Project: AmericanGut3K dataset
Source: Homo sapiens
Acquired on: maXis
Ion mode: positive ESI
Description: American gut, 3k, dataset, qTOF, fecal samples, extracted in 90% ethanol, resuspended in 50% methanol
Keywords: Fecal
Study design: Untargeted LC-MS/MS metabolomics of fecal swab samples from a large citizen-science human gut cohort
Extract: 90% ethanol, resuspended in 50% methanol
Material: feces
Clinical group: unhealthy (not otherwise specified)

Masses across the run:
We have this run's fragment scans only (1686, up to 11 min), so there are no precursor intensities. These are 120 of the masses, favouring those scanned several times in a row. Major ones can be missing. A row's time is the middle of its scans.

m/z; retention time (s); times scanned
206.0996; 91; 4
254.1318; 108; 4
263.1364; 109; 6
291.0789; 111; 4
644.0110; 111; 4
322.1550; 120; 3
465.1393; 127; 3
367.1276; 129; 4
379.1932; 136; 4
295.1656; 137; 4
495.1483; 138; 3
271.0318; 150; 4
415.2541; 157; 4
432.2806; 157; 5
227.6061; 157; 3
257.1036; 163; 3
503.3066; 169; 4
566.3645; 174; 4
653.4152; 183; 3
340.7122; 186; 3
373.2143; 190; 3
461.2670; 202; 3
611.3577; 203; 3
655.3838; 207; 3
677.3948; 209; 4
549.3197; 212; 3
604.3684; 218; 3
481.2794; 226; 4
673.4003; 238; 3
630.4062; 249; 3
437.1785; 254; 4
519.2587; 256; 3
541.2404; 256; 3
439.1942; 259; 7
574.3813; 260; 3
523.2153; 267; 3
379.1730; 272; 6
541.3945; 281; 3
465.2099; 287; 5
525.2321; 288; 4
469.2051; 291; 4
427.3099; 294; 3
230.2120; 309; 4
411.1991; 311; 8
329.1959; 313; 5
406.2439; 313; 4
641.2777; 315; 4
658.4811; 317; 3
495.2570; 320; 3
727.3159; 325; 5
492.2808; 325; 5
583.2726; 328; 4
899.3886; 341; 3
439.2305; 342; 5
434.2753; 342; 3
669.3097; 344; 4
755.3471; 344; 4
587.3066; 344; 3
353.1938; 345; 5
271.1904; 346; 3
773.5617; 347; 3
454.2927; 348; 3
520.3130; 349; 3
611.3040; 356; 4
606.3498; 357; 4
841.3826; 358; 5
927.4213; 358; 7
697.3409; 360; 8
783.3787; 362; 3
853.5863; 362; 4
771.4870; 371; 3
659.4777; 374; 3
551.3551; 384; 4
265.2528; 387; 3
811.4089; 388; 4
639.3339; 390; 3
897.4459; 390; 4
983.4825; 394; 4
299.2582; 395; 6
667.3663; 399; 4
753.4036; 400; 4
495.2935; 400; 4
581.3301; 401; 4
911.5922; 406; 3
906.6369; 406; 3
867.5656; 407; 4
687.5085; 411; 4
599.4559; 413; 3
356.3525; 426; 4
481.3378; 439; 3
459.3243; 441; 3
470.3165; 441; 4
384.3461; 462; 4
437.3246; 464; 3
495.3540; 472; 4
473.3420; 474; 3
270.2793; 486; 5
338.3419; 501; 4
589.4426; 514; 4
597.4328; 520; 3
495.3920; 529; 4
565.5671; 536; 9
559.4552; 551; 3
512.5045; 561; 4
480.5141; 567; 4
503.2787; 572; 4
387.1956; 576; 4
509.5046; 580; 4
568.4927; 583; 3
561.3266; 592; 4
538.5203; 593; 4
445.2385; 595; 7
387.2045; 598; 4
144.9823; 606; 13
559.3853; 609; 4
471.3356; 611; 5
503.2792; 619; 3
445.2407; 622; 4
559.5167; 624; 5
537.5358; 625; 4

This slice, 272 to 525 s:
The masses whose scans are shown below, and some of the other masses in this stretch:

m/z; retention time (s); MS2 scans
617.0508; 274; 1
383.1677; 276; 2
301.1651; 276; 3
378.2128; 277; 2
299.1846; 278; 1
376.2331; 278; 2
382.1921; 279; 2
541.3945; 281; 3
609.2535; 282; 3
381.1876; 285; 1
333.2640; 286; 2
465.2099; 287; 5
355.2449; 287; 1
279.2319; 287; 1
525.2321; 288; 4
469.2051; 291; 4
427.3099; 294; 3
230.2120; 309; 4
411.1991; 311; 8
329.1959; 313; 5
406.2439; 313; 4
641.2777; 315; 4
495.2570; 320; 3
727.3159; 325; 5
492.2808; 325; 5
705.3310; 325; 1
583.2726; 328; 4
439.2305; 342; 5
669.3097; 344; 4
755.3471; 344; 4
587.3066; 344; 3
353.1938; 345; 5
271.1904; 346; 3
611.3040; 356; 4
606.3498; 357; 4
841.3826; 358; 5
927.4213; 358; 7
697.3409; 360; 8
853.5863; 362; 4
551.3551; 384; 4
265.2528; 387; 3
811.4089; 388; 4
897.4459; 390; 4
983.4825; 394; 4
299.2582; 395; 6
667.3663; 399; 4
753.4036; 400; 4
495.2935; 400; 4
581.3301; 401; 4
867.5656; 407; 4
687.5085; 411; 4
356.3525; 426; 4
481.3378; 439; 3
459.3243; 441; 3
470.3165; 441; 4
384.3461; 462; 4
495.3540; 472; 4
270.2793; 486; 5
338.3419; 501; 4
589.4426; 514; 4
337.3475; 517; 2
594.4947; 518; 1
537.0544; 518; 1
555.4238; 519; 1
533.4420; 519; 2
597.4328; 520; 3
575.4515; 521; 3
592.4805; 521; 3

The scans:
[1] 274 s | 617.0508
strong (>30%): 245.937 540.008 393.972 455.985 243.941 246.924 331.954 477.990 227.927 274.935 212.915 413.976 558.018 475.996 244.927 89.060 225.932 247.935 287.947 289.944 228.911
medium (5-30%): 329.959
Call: Likely inorganic or metal-containing ion. A better scan would help confirm this.

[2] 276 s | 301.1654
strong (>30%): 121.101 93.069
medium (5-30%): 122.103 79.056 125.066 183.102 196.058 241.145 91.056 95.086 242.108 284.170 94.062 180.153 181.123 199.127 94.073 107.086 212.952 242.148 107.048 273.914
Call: Tentative composition C15H25O6+.
Annotated peaks: m/z 93.069 C7H9+; m/z 95.086 C7H11+; m/z 107.048 C7H7O+; m/z 121.101 C9H13+; m/z 181.123 C11H17O2+; m/z 183.102 C10H15O3+

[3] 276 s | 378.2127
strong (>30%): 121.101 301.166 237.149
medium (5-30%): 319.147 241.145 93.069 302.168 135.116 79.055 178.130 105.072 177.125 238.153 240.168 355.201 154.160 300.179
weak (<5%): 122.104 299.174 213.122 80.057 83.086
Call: Tentative composition C17H32NO8+. A better scan would help confirm this.
Annotated peaks: m/z 83.086 C6H11+; m/z 93.069 C7H9+; m/z 121.101 C9H13+; m/z 135.116 C10H15+; m/z 154.160 C10H20N+; m/z 237.149 C14H21O3+; m/z 241.145 C16H19NO+•; m/z 300.179 C15H26NO5+ (C2H6O3 lost)

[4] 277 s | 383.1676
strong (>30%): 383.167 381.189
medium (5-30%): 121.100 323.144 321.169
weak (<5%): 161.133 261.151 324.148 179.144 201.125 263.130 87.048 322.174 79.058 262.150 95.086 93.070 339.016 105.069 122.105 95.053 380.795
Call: Likely formula C17H28O8 ([M+Na]+, ion C17H28NaO8+).

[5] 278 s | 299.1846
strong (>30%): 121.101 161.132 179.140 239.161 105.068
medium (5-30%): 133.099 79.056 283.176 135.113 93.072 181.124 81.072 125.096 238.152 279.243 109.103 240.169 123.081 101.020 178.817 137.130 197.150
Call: Ion formula C16H27O5+; adduct and structure open.

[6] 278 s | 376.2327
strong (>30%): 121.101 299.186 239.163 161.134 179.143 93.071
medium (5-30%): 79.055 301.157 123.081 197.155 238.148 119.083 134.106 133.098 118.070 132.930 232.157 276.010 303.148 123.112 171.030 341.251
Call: Likely formula C18H30O7 ([M+NH4]+, ion C18H34NO7+). A better scan would help confirm this.
Annotated peaks: m/z 121.101 C9H13+; m/z 179.143 C12H19O+; m/z 239.163 C14H23O3+; m/z 299.186 C16H27O5+ (C2H7NO2 lost)

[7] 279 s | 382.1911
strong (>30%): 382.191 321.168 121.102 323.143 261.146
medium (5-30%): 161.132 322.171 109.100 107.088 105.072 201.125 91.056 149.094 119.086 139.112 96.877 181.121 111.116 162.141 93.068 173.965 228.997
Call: Low-mass fragments fit 161.132 C12H17+, 139.112 C9H15O+, 121.102 C9H13+, 119.086 C9H11+, 111.116 C8H15+. Formula: undetermined. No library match.

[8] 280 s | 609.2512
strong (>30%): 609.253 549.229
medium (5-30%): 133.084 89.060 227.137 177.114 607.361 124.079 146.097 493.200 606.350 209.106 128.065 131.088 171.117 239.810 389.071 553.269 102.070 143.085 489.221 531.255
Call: Tentative composition C28H42NaO13+. A better scan would help confirm this.

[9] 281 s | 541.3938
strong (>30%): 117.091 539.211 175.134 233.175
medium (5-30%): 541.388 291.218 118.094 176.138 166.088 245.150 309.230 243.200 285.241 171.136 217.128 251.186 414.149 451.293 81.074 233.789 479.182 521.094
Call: [M+H]+ of C27H56O10, probably PPG (9), CC(O)COC(C)COC(C)COC(C)COC(C)COC(C)COC(C)COC(C)COC(C)CO.

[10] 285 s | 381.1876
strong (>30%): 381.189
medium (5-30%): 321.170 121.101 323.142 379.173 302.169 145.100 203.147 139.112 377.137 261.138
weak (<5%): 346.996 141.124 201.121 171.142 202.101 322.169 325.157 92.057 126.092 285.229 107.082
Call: Ion formula C18H30NaO7+; adduct and structure open. A better scan would help confirm this.

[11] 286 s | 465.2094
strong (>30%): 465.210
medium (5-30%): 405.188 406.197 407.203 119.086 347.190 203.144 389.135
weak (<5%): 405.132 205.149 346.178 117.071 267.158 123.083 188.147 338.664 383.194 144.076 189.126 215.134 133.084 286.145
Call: Tentative composition C22H34NaO9+.

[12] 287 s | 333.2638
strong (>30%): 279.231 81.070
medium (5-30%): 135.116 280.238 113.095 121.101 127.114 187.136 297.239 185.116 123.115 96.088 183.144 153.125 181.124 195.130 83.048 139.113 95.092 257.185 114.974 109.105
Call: Likely formula C18H36O5 ([M+H]+, ion C18H37O5+).
Annotated peaks: m/z 81.070 C6H9+; m/z 83.048 C5H7O+; m/z 113.095 C7H13O+; m/z 121.101 C9H13+; m/z 135.116 C10H15+; m/z 279.231 C18H31O2+ (3 H2O lost)

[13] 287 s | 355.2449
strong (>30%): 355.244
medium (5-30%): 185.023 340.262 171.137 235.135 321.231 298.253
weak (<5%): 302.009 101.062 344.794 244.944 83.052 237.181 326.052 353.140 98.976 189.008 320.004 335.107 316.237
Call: Elutes with scan 12, and the two masses fit one molecule, C18H36O5, as [M+H]+ there and [M+Na]+ here. The ion is then C18H36NaO5+.

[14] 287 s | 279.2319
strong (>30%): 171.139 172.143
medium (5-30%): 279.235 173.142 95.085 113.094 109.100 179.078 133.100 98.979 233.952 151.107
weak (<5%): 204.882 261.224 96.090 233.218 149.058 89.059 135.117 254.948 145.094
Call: Likely formula C18H30O2 ([M+H]+, ion C18H31O2+). A better scan would help confirm this.
Annotated peaks: m/z 95.085 C7H11+; m/z 135.117 C10H15+; m/z 171.139 C10H19O2+

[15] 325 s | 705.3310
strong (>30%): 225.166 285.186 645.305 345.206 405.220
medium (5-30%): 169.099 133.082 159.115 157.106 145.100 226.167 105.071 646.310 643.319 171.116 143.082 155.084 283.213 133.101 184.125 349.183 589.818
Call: Tentative composition C33H53O16+. Another ion of the same compound would help confirm this.

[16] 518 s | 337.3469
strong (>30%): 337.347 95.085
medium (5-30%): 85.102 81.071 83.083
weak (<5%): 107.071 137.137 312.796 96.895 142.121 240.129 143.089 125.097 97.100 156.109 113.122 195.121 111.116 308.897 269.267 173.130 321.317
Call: Tentative composition C23H45O+. A better scan would help confirm this.

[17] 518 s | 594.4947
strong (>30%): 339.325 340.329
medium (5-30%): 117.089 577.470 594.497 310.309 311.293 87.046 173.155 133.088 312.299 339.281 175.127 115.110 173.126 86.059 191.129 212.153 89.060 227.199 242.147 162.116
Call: Tentative composition C32H68NO8+. Another ion of the same compound would help confirm this.

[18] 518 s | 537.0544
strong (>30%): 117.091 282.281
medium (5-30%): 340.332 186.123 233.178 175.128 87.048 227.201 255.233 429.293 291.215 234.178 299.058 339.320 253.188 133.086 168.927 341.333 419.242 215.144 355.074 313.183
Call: Formula: undetermined. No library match.

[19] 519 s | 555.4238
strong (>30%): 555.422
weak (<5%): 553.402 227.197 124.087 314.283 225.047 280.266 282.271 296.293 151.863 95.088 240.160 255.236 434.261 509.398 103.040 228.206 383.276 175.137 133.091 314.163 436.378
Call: Ion formula C30H60NaO7+; adduct and structure open. A better scan would help confirm this.

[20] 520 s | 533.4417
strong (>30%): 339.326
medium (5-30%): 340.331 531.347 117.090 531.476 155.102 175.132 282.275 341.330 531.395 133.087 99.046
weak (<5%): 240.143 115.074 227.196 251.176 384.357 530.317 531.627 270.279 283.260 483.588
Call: Likely formula C30H60O7 ([M+H]+, ion C30H61O7+). A better scan would help confirm this.
Candidates for C30H60O7 [M+H]+, with the chance of each: CCCCCCCCCCCCCCCCCCCC(=O)OCCOCCOCCOCCOCCO (in silico) 0.18; something else 0.82
Annotated peaks: m/z 117.090 C6H13O2+; m/z 175.132 C9H19O3+; m/z 339.326 C22H43O2+

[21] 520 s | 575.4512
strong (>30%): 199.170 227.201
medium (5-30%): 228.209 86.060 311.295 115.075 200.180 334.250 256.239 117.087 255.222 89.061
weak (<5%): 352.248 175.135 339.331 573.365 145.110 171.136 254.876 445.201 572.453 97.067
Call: Tentative composition C32H63O8+.
Candidates for C32H62O8 [M+H]+, with the chance of each: CCCCCCCCCCCC(=O)OCCOCCOCCOCCOCCOC(=O)CCCCCCCCC 0.46; something else 0.54
Annotated peaks: m/z 115.075 C6H11O2+; m/z 199.170 C12H23O2+; m/z 227.201 C14H27O2+; m/z 311.295 C20H39O2+

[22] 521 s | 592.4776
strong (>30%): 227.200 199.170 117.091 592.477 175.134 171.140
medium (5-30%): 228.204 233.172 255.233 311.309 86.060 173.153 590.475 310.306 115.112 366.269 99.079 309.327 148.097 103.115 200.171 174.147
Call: Tentative composition C32H66NO8+.
Annotated peaks: m/z 86.060 C4H8NO+; m/z 115.112 C7H15O+; m/z 117.091 C6H13O2+; m/z 148.097 C6H14NO3+; m/z 173.153 C10H21O2+; m/z 175.134 C12H17N+•; m/z 199.170 C12H23O2+; m/z 227.200 C14H27O2+

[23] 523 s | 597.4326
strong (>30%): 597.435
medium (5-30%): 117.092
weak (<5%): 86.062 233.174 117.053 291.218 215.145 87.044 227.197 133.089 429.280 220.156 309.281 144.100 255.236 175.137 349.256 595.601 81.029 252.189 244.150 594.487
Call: Tentative composition C32H62NaO8+. Another ion of the same compound would help confirm this.

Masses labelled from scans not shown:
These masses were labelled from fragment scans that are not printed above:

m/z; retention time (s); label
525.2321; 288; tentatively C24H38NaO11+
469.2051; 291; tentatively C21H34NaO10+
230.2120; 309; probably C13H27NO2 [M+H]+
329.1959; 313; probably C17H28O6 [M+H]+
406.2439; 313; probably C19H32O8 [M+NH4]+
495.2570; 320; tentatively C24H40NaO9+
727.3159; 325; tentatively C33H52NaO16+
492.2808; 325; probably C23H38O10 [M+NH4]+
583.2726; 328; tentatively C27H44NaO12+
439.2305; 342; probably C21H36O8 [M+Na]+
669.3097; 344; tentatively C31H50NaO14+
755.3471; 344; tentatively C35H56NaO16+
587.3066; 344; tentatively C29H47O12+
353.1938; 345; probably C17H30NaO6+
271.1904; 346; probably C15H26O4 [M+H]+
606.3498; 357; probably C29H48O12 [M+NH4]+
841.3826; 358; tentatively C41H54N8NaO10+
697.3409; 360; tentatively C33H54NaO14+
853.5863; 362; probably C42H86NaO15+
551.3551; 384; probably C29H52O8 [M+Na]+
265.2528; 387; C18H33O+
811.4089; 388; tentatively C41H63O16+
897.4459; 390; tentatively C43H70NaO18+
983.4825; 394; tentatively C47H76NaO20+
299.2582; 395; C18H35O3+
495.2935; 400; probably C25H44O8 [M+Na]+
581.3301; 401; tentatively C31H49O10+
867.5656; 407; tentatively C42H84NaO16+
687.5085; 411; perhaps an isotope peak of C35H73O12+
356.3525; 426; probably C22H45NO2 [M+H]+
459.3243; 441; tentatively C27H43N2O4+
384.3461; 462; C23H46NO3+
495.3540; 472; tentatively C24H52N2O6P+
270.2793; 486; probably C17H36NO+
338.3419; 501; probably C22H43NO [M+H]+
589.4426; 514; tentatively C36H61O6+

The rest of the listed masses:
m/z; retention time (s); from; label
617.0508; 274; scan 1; probably an inorganic or metal-containing ion
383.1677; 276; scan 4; probably C17H28O8 [M+Na]+
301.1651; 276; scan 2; tentatively C15H25O6+
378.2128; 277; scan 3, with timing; probably [M+NH4]+ of the molecule that gives 383.1677 (C17H28O8)
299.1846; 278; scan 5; probably C16H27O5+
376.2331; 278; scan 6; probably C18H30O7 [M+NH4]+
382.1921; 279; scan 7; unknown
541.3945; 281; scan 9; likely PPG (9), C27H56O10 [M+H]+, usually a lab contaminant
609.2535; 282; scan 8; tentatively C28H42NaO13+
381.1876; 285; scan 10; probably C18H30NaO7+
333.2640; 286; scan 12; probably C18H36O5 [M+H]+
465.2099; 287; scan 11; tentatively C22H34NaO9+
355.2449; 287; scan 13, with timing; probably [M+Na]+ of the molecule that gives 333.2640 (C18H36O5)
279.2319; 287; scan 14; probably C18H30O2 [M+H]+
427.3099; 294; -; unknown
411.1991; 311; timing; probably [M+Na]+ of the molecule that gives 406.2439 (C19H32O8)
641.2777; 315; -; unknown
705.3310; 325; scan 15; tentatively C33H53O16+
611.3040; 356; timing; probably [M+Na]+ of the molecule that gives 606.3498 (C29H48O12)
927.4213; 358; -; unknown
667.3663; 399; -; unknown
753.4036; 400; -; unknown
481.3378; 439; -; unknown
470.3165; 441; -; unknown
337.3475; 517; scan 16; tentatively C23H45O+
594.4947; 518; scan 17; tentatively C32H68NO8+
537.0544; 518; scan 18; unknown
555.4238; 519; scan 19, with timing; probably [M+Na]+ of the molecule that gives 533.4420 (C30H60O7)
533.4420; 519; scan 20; probably C30H60O7 [M+H]+
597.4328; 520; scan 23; tentatively C32H62NaO8+
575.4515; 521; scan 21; tentatively C32H63O8+
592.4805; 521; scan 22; tentatively C32H66NO8+

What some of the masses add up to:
- At 276 s, 2 masses probably come from one molecule, C17H28O8: 383.1677 [M+Na]+ and 378.2128 [M+NH4]+.
- At 286 s, 2 masses probably come from one molecule, C18H36O5: 333.2640 [M+H]+ and 355.2449 [M+Na]+.
- At 313 s, 2 masses probably come from one molecule, C19H32O8: 406.2439 [M+NH4]+ and 411.1991 [M+Na]+.
- At 357 s, 2 masses probably come from one molecule, C29H48O12: 606.3498 [M+NH4]+ and 611.3040 [M+Na]+.
- At 519 s, 2 masses probably come from one molecule, C30H60O7: 533.4420 [M+H]+ and 555.4238 [M+Na]+.